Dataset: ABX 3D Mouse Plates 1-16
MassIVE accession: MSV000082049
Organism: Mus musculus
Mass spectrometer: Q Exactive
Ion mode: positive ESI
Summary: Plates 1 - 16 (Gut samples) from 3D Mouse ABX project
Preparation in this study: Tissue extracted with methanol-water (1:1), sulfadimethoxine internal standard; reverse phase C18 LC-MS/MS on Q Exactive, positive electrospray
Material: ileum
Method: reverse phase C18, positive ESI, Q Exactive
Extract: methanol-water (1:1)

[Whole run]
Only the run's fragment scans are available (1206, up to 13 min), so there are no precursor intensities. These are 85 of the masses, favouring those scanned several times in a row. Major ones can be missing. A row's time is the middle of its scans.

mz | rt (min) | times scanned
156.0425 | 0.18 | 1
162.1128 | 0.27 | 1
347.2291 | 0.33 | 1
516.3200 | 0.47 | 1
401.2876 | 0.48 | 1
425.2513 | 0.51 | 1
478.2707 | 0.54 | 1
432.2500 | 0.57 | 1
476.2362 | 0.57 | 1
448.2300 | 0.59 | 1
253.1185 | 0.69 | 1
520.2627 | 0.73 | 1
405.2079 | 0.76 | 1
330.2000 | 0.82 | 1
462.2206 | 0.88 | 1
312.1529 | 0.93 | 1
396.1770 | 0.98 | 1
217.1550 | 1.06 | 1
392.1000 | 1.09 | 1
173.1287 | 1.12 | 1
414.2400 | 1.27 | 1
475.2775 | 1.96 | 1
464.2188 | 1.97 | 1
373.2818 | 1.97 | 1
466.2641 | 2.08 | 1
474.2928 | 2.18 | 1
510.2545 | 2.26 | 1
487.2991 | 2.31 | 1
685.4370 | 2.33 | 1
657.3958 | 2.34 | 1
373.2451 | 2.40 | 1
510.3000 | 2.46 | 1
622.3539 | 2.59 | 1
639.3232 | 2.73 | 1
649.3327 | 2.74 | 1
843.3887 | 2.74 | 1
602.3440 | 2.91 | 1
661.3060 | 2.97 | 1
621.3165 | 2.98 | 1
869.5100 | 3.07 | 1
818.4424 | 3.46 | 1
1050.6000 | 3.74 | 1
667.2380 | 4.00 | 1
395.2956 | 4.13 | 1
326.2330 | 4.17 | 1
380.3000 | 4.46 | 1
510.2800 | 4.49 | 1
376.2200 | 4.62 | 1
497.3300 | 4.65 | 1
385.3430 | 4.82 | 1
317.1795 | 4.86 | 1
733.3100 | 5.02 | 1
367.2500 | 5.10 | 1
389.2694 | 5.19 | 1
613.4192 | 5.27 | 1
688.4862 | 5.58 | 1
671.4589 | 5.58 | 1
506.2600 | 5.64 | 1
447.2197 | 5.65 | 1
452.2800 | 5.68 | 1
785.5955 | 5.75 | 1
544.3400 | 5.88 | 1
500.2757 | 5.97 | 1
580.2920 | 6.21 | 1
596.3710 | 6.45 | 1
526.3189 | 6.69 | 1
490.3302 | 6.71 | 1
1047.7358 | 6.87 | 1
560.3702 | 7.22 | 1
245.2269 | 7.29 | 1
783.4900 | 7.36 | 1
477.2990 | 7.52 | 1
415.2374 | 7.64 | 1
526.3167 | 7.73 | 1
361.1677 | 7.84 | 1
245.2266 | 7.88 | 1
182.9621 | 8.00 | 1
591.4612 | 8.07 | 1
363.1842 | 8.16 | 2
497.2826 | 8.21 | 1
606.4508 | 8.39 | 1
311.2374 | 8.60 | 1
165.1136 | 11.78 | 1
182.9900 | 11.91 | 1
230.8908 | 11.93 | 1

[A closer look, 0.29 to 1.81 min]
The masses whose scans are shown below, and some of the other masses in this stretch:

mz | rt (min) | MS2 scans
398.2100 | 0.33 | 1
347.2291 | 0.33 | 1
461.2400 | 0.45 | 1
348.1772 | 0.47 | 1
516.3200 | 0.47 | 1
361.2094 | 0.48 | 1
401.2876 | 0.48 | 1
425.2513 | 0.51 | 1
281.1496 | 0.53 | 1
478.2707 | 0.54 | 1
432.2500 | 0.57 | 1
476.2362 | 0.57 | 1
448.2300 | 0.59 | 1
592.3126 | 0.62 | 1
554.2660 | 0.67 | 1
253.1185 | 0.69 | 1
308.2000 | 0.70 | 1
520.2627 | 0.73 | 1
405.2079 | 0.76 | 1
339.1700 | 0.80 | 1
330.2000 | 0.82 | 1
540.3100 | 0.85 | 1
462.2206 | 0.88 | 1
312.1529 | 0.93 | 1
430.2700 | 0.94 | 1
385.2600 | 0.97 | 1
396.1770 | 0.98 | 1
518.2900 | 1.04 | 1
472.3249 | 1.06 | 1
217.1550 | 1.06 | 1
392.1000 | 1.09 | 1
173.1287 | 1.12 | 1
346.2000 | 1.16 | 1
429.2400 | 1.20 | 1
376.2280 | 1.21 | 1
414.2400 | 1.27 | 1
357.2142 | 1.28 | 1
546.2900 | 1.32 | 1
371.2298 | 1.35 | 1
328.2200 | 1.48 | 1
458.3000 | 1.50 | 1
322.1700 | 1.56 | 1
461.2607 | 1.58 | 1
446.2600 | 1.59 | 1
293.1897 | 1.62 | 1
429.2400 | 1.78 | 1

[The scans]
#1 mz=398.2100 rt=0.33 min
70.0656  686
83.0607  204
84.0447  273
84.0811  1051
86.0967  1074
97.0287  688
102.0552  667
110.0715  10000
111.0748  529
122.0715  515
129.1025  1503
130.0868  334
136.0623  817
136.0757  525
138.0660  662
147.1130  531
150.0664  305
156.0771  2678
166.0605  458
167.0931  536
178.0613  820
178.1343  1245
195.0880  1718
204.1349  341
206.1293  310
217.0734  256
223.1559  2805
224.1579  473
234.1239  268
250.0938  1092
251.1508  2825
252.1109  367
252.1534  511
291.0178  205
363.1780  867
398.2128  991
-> Fragments with one fitting formula: 167.0931 C7H11N4O+, 156.0771 C6H10N3O2+, 147.1130 C6H15N2O2+, 138.0660 C6H8N3O+, 129.1025 C6H13N2O+, 122.0715 C6H8N3+, 110.0715 C5H8N3+, 102.0552 C4H8NO2+, 97.0287 C5H5O2+, 86.0967 C5H12N+, 84.0811 C5H10N+, 70.0656 C4H8N+. Possible markers: 110.0715 (histidine immonium).

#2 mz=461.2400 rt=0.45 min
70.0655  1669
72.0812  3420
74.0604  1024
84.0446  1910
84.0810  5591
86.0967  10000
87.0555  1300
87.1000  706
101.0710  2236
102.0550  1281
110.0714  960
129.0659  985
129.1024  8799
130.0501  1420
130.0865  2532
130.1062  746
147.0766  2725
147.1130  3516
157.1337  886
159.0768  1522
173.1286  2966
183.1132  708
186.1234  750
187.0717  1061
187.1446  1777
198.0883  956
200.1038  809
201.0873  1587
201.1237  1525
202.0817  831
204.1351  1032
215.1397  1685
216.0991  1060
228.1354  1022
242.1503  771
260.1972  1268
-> Fragments with one fitting formula: 159.0768 C6H11N2O3+, 147.1130 C6H15N2O2+, 147.0766 C5H11N2O3+, 130.0865 C6H12NO2+, 130.0501 C5H8NO3+, 129.1024 C6H13N2O+, 129.0659 C5H9N2O2+, 110.0714 C5H8N3+, 102.0550 C4H8NO2+, 101.0710 C4H9N2O+, 87.0555 C3H7N2O+, 86.0967 C5H12N+, 84.0810 C5H10N+, 84.0446 C4H6NO+, 74.0604 C3H8NO+, 72.0812 C4H10N+, 70.0655 C4H8N+. Possible markers: 86.0967 (leucine or isoleucine immonium), 84.0810 (lysine or pipecolate immonium), 84.0446 (glutamate or glutamine fragment). Tentative formulas, best first: C23H33N4O6+ 0.36.

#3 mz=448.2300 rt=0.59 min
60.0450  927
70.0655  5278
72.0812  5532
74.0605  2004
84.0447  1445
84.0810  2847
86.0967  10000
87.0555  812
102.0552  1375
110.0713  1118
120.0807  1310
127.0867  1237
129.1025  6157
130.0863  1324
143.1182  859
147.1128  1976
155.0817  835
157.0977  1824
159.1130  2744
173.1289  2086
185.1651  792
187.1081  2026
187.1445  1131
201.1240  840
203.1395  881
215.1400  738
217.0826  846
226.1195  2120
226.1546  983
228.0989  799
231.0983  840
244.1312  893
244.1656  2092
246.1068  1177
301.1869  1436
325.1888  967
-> Fragments with one fitting formula: 173.1289 C8H17N2O2+, 159.1130 C7H15N2O2+, 157.0977 C7H13N2O2+, 155.0817 C7H11N2O2+, 147.1128 C6H15N2O2+, 143.1182 C7H15N2O+, 129.1025 C6H13N2O+, 127.0867 C6H11N2O+, 120.0807 C8H10N+, 110.0713 C5H8N3+, 102.0552 C4H8NO2+, 87.0555 C3H7N2O+, 86.0967 C5H12N+, 84.0810 C5H10N+, 84.0447 C4H6NO+, 74.0605 C3H8NO+, 72.0812 C4H10N+, 70.0655 C4H8N+, 60.0450 C2H6NO+. Possible markers: 86.0967 (leucine or isoleucine immonium), 84.0810 (lysine or pipecolate immonium), 70.0655 (proline immonium).

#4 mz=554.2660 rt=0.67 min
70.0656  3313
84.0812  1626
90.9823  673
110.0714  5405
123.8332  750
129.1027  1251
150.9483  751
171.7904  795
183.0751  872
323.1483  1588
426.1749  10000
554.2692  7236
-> Fragments with one fitting formula: 129.1027 C6H13N2O+, 110.0714 C5H8N3+, 84.0812 C5H10N+, 70.0656 C4H8N+. Possible markers: 110.0714 (histidine immonium), 84.0812 (lysine or pipecolate immonium), 70.0656 (proline immonium).

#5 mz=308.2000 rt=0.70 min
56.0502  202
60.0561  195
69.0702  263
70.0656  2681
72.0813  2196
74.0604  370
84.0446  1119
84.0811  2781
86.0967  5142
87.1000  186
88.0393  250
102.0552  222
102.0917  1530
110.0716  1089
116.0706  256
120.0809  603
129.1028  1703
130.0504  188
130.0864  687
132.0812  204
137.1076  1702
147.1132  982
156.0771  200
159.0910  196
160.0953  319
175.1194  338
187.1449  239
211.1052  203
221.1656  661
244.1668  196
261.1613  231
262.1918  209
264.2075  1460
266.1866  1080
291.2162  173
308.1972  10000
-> C16H26N3O3+; most likely C16H25N3O3 as [M+H]+. No structure assigned. Confidence 0.75.
Peak assignments: 308.1972: precursor | 266.1866: C14H24N3O2+ | 264.2075: C15H26N3O+ | 262.1918: C15H24N3O+ | 261.1613: C15H21N2O2+ | 221.1656: C13H21N2O+ | 187.1449: C9H19N2O2+ | 147.1132: C6H15N2O2+ | 137.1076: C8H13N2+ | 130.0864: C6H12NO2+ | 129.1028: C6H13N2O+ | 120.0809: C8H10N+ | 116.0706: C5H10NO2+ | 110.0716: C5H8N3+ | 102.0917: C5H12NO+ | 102.0552: C4H8NO2+ | 88.0393: C3H6NO2+ | 86.0967: C5H12N+ | 84.0811: C5H10N+ | 84.0446: C4H6NO+ | 74.0604: C3H8NO+ | 72.0813: C4H10N+ | 70.0656: C4H8N+ | 69.0702: C5H9+

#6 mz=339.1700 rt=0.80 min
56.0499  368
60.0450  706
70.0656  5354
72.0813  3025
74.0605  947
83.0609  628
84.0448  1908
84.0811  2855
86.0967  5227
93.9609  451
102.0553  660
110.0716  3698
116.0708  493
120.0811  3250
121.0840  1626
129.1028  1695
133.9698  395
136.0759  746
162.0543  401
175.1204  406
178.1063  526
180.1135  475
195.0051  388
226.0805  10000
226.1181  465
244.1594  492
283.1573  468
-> Fragments with one fitting formula: 136.0759 C8H10NO+, 129.1028 C6H13N2O+, 120.0811 C8H10N+, 110.0716 C5H8N3+, 102.0553 C4H8NO2+, 86.0967 C5H12N+, 84.0811 C5H10N+, 84.0448 C4H6NO+, 83.0609 C4H7N2+, 74.0605 C3H8NO+, 72.0813 C4H10N+, 70.0656 C4H8N+, 60.0450 C2H6NO+. Possible markers: 120.0811 (phenylalanine immonium), 110.0716 (histidine immonium), 86.0967 (leucine or isoleucine immonium).

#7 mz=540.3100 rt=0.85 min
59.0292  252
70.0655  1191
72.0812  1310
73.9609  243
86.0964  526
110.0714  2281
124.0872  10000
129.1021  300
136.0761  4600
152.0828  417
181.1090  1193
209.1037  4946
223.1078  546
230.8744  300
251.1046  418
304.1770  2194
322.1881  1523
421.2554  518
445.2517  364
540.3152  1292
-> Fragments with one fitting formula: 136.0761 C8H10NO+, 124.0872 C6H10N3+, 110.0714 C5H8N3+, 86.0964 C5H12N+, 72.0812 C4H10N+, 70.0655 C4H8N+. Possible markers: 136.0761 (tyrosine immonium), 110.0714 (histidine immonium).

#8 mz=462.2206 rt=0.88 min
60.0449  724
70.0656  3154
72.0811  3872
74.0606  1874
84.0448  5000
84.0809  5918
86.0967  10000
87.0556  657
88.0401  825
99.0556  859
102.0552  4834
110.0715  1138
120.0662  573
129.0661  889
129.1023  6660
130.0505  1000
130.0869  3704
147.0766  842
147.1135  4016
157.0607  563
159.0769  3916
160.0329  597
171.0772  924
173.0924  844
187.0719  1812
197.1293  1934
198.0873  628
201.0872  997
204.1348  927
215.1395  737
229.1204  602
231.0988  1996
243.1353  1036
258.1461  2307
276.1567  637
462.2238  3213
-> Best ion formula, uncertain: C18H32N5O9+. A better scan would help confirm this. Confidence 0.70.
Peak assignments: 462.2238: precursor | 276.1567: C11H22N3O5+ | 258.1461: C11H20N3O4+ | 243.1353: C11H19N2O4+ | 231.0988: C9H15N2O5+ | 215.1395: C10H19N2O3+ | 204.1348: C8H18N3O3+ | 201.0872: C8H13N2O4+ | 198.0873: C8H12N3O3+ | 197.1293: C10H17N2O2+ | 187.0719: C7H11N2O4+ | 173.0924: C7H13N2O3+ | 171.0772: C7H11N2O3+ | 159.0769: C6H11N2O3+ | 157.0607: C6H9N2O3+ | 147.1135: C6H15N2O2+ | 147.0766: C5H11N2O3+ | 130.0869: C6H12NO2+ | 130.0505: C5H8NO3+ | 129.1023: C6H13N2O+ | 129.0661: C5H9N2O2+ | 120.0662: C4H10NO3+ | 110.0715: C5H8N3+ | 102.0552: C4H8NO2+ | 99.0556: C4H7N2O+ | 88.0401: C3H6NO2+ | 87.0556: C3H7N2O+ | 86.0967: C5H12N+ | 84.0809: C5H10N+ | 84.0448: C4H6NO+ | 74.0606: C3H8NO+ | 72.0811: C4H10N+ | 70.0656: C4H8N+ | 60.0449: C2H6NO+

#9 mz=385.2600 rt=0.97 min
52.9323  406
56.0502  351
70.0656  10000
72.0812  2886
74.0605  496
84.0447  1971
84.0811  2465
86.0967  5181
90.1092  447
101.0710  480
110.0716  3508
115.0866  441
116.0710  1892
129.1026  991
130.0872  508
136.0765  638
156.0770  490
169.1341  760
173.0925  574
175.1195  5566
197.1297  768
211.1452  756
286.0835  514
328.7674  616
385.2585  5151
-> Fragments with one fitting formula: 173.0925 C7H13N2O3+, 169.1341 C9H17N2O+, 136.0765 C8H10NO+, 130.0872 C6H12NO2+, 129.1026 C6H13N2O+, 116.0710 C5H10NO2+, 110.0716 C5H8N3+, 86.0967 C5H12N+, 84.0811 C5H10N+, 84.0447 C4H6NO+, 72.0812 C4H10N+, 70.0656 C4H8N+. Possible markers: 110.0716 (histidine immonium), 86.0967 (leucine or isoleucine immonium), 84.0811 (lysine or pipecolate immonium). Tentative formulas, best first: C22H33N4O2+ 0.33.

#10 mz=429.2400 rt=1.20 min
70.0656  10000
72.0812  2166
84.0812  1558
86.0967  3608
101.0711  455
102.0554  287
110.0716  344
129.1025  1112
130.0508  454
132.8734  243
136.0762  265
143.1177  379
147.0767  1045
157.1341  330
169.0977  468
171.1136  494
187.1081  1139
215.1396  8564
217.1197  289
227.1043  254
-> Fragments with one fitting formula: 147.0767 C5H11N2O3+, 129.1025 C6H13N2O+, 86.0967 C5H12N+, 84.0812 C5H10N+, 72.0812 C4H10N+, 70.0656 C4H8N+. Possible markers: 86.0967 (leucine or isoleucine immonium), 84.0812 (lysine or pipecolate immonium), 70.0656 (proline immonium). Tentative formulas, best first: C24H33N2O5+ 0.24.

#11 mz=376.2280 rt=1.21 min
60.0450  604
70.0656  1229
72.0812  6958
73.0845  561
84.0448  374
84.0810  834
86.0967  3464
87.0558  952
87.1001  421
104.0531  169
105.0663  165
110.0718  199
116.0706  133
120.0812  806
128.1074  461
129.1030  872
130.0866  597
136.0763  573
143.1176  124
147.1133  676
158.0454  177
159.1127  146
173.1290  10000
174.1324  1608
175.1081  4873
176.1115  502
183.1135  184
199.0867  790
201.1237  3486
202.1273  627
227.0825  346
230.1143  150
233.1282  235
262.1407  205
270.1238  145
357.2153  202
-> Best ion formula, uncertain: C16H31N4O6+. The selected precursor is its M+1 isotope peak. Confidence 0.50.

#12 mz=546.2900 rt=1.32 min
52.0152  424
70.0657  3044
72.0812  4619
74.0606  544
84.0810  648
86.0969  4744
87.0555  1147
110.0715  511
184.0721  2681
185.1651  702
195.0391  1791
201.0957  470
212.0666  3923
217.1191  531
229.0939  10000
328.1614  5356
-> C22H40N7O9+; most likely C22H39N7O9 as [M+H]+. No structure assigned. Confidence 0.77.
Peak assignments: 229.0939: C8H13N4O4+ | 217.1191: C9H17N2O4+ | 212.0666: C8H10N3O4+ | 195.0391: C6H5N5O3+• | 185.1651: C10H21N2O+ | 110.0715: C5H8N3+ | 87.0555: C3H7N2O+ | 86.0969: C5H12N+ | 84.0810: C5H10N+ | 74.0606: C3H8NO+ | 72.0812: C4H10N+ | 70.0657: C4H8N+

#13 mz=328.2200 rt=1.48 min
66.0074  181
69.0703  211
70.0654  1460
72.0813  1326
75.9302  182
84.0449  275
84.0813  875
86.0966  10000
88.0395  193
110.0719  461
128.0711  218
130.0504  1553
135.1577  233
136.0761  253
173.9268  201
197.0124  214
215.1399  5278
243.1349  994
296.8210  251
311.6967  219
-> Fragments with one fitting formula: 86.0966 C5H12N+, 84.0813 C5H10N+, 72.0813 C4H10N+, 70.0654 C4H8N+. Possible markers: 86.0966 (leucine or isoleucine immonium).

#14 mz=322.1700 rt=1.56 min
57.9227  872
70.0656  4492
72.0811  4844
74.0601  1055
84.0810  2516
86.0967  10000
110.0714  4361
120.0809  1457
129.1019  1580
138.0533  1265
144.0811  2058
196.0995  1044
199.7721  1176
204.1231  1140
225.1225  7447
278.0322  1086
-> Fragments with one fitting formula: 144.0811 C10H10N+, 120.0809 C8H10N+, 110.0714 C5H8N3+, 86.0967 C5H12N+, 84.0810 C5H10N+, 74.0601 C3H8NO+, 72.0811 C4H10N+, 70.0656 C4H8N+. Possible markers: 110.0714 (histidine immonium), 86.0967 (leucine or isoleucine immonium), 84.0810 (lysine or pipecolate immonium).

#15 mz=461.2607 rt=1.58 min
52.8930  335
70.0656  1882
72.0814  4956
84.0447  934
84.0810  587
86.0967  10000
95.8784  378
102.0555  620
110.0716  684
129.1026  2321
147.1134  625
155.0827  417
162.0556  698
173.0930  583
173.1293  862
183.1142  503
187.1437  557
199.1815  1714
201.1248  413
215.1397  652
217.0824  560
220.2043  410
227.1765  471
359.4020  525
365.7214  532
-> C20H37N4O8+; most likely C20H36N4O8 as [M+H]+. No structure assigned. Confidence 0.90.
Peak assignments: 227.1765: C12H23N2O2+ | 217.0824: C8H13N2O5+ | 215.1397: C10H19N2O3+ | 201.1248: C9H17N2O3+ | 199.1815: C11H23N2O+ | 187.1437: C9H19N2O2+ | 183.1142: C9H15N2O2+ | 173.1293: C8H17N2O2+ | 173.0930: C7H13N2O3+ | 162.0556: C9H8NO2+ | 155.0827: C7H11N2O2+ | 147.1134: C6H15N2O2+ | 129.1026: C6H13N2O+ | 110.0716: C5H8N3+ | 102.0555: C4H8NO2+ | 86.0967: C5H12N+ | 84.0810: C5H10N+ | 84.0447: C4H6NO+ | 72.0814: C4H10N+ | 70.0656: C4H8N+

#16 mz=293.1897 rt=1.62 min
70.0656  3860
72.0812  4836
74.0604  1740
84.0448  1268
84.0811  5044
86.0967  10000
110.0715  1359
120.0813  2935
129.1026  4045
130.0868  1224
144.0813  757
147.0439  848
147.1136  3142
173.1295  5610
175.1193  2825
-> Fragments with one fitting formula: 147.1136 C6H15N2O2+, 130.0868 C6H12NO2+, 129.1026 C6H13N2O+, 86.0967 C5H12N+, 84.0811 C5H10N+, 84.0448 C4H6NO+, 74.0604 C3H8NO+, 72.0812 C4H10N+, 70.0656 C4H8N+. Possible markers: 86.0967 (leucine or isoleucine immonium), 84.0811 (lysine or pipecolate immonium), 70.0656 (proline immonium). Tentative formulas, best first: C13H29N2O3S+ 0.15.

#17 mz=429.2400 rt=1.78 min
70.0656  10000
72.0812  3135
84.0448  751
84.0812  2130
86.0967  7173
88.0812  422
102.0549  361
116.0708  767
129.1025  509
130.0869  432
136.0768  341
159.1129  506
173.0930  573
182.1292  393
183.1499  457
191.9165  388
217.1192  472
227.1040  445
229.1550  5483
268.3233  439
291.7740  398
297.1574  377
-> Fragments with one fitting formula: 129.1025 C6H13N2O+, 116.0708 C5H10NO2+, 86.0967 C5H12N+, 84.0812 C5H10N+, 84.0448 C4H6NO+, 72.0812 C4H10N+, 70.0656 C4H8N+. Possible markers: 86.0967 (leucine or isoleucine immonium), 84.0812 (lysine or pipecolate immonium), 70.0656 (proline immonium). Tentative formulas, best first: C24H33N2O5+ 0.20.

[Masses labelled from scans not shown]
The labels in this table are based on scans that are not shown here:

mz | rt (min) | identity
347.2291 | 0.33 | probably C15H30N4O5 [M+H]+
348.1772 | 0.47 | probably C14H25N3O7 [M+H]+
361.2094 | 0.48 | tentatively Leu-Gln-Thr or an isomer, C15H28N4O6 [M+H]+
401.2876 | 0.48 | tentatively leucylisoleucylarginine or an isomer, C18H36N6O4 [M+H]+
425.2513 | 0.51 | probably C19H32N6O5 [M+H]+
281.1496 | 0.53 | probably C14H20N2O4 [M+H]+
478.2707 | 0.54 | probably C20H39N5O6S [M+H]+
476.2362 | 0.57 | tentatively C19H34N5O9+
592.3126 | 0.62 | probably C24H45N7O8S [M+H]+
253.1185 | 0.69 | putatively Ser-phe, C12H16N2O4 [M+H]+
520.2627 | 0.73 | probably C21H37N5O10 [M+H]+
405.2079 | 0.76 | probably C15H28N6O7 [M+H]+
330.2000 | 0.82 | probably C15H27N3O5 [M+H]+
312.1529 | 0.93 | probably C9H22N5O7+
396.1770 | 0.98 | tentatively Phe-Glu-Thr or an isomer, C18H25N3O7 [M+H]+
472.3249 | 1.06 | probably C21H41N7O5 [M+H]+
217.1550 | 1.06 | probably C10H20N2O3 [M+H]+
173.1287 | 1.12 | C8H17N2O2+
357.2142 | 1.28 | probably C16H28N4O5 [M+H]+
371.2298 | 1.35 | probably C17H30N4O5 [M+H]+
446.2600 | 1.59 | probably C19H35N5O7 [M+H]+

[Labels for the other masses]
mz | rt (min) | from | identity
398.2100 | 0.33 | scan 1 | no label
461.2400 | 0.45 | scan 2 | no label
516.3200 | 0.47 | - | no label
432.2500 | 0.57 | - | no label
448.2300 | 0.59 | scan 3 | no label
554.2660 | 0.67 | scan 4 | no label
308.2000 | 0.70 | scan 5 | probably C16H25N3O3 [M+H]+
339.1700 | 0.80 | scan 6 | no label
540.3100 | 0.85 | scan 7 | no label
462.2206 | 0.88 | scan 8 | tentatively C18H32N5O9+
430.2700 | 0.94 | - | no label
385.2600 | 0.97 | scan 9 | no label
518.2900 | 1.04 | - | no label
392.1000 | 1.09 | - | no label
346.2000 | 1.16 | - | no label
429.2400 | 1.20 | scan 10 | no label
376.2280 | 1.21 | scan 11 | perhaps an isotope peak of C16H31N4O6+
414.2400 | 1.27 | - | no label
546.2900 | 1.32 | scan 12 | probably C22H39N7O9 [M+H]+
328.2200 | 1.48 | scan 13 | no label
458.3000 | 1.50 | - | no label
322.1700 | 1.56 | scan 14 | no label
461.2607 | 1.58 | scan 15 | probably C20H36N4O8 [M+H]+
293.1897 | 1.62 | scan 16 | no label
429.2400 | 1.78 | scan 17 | no label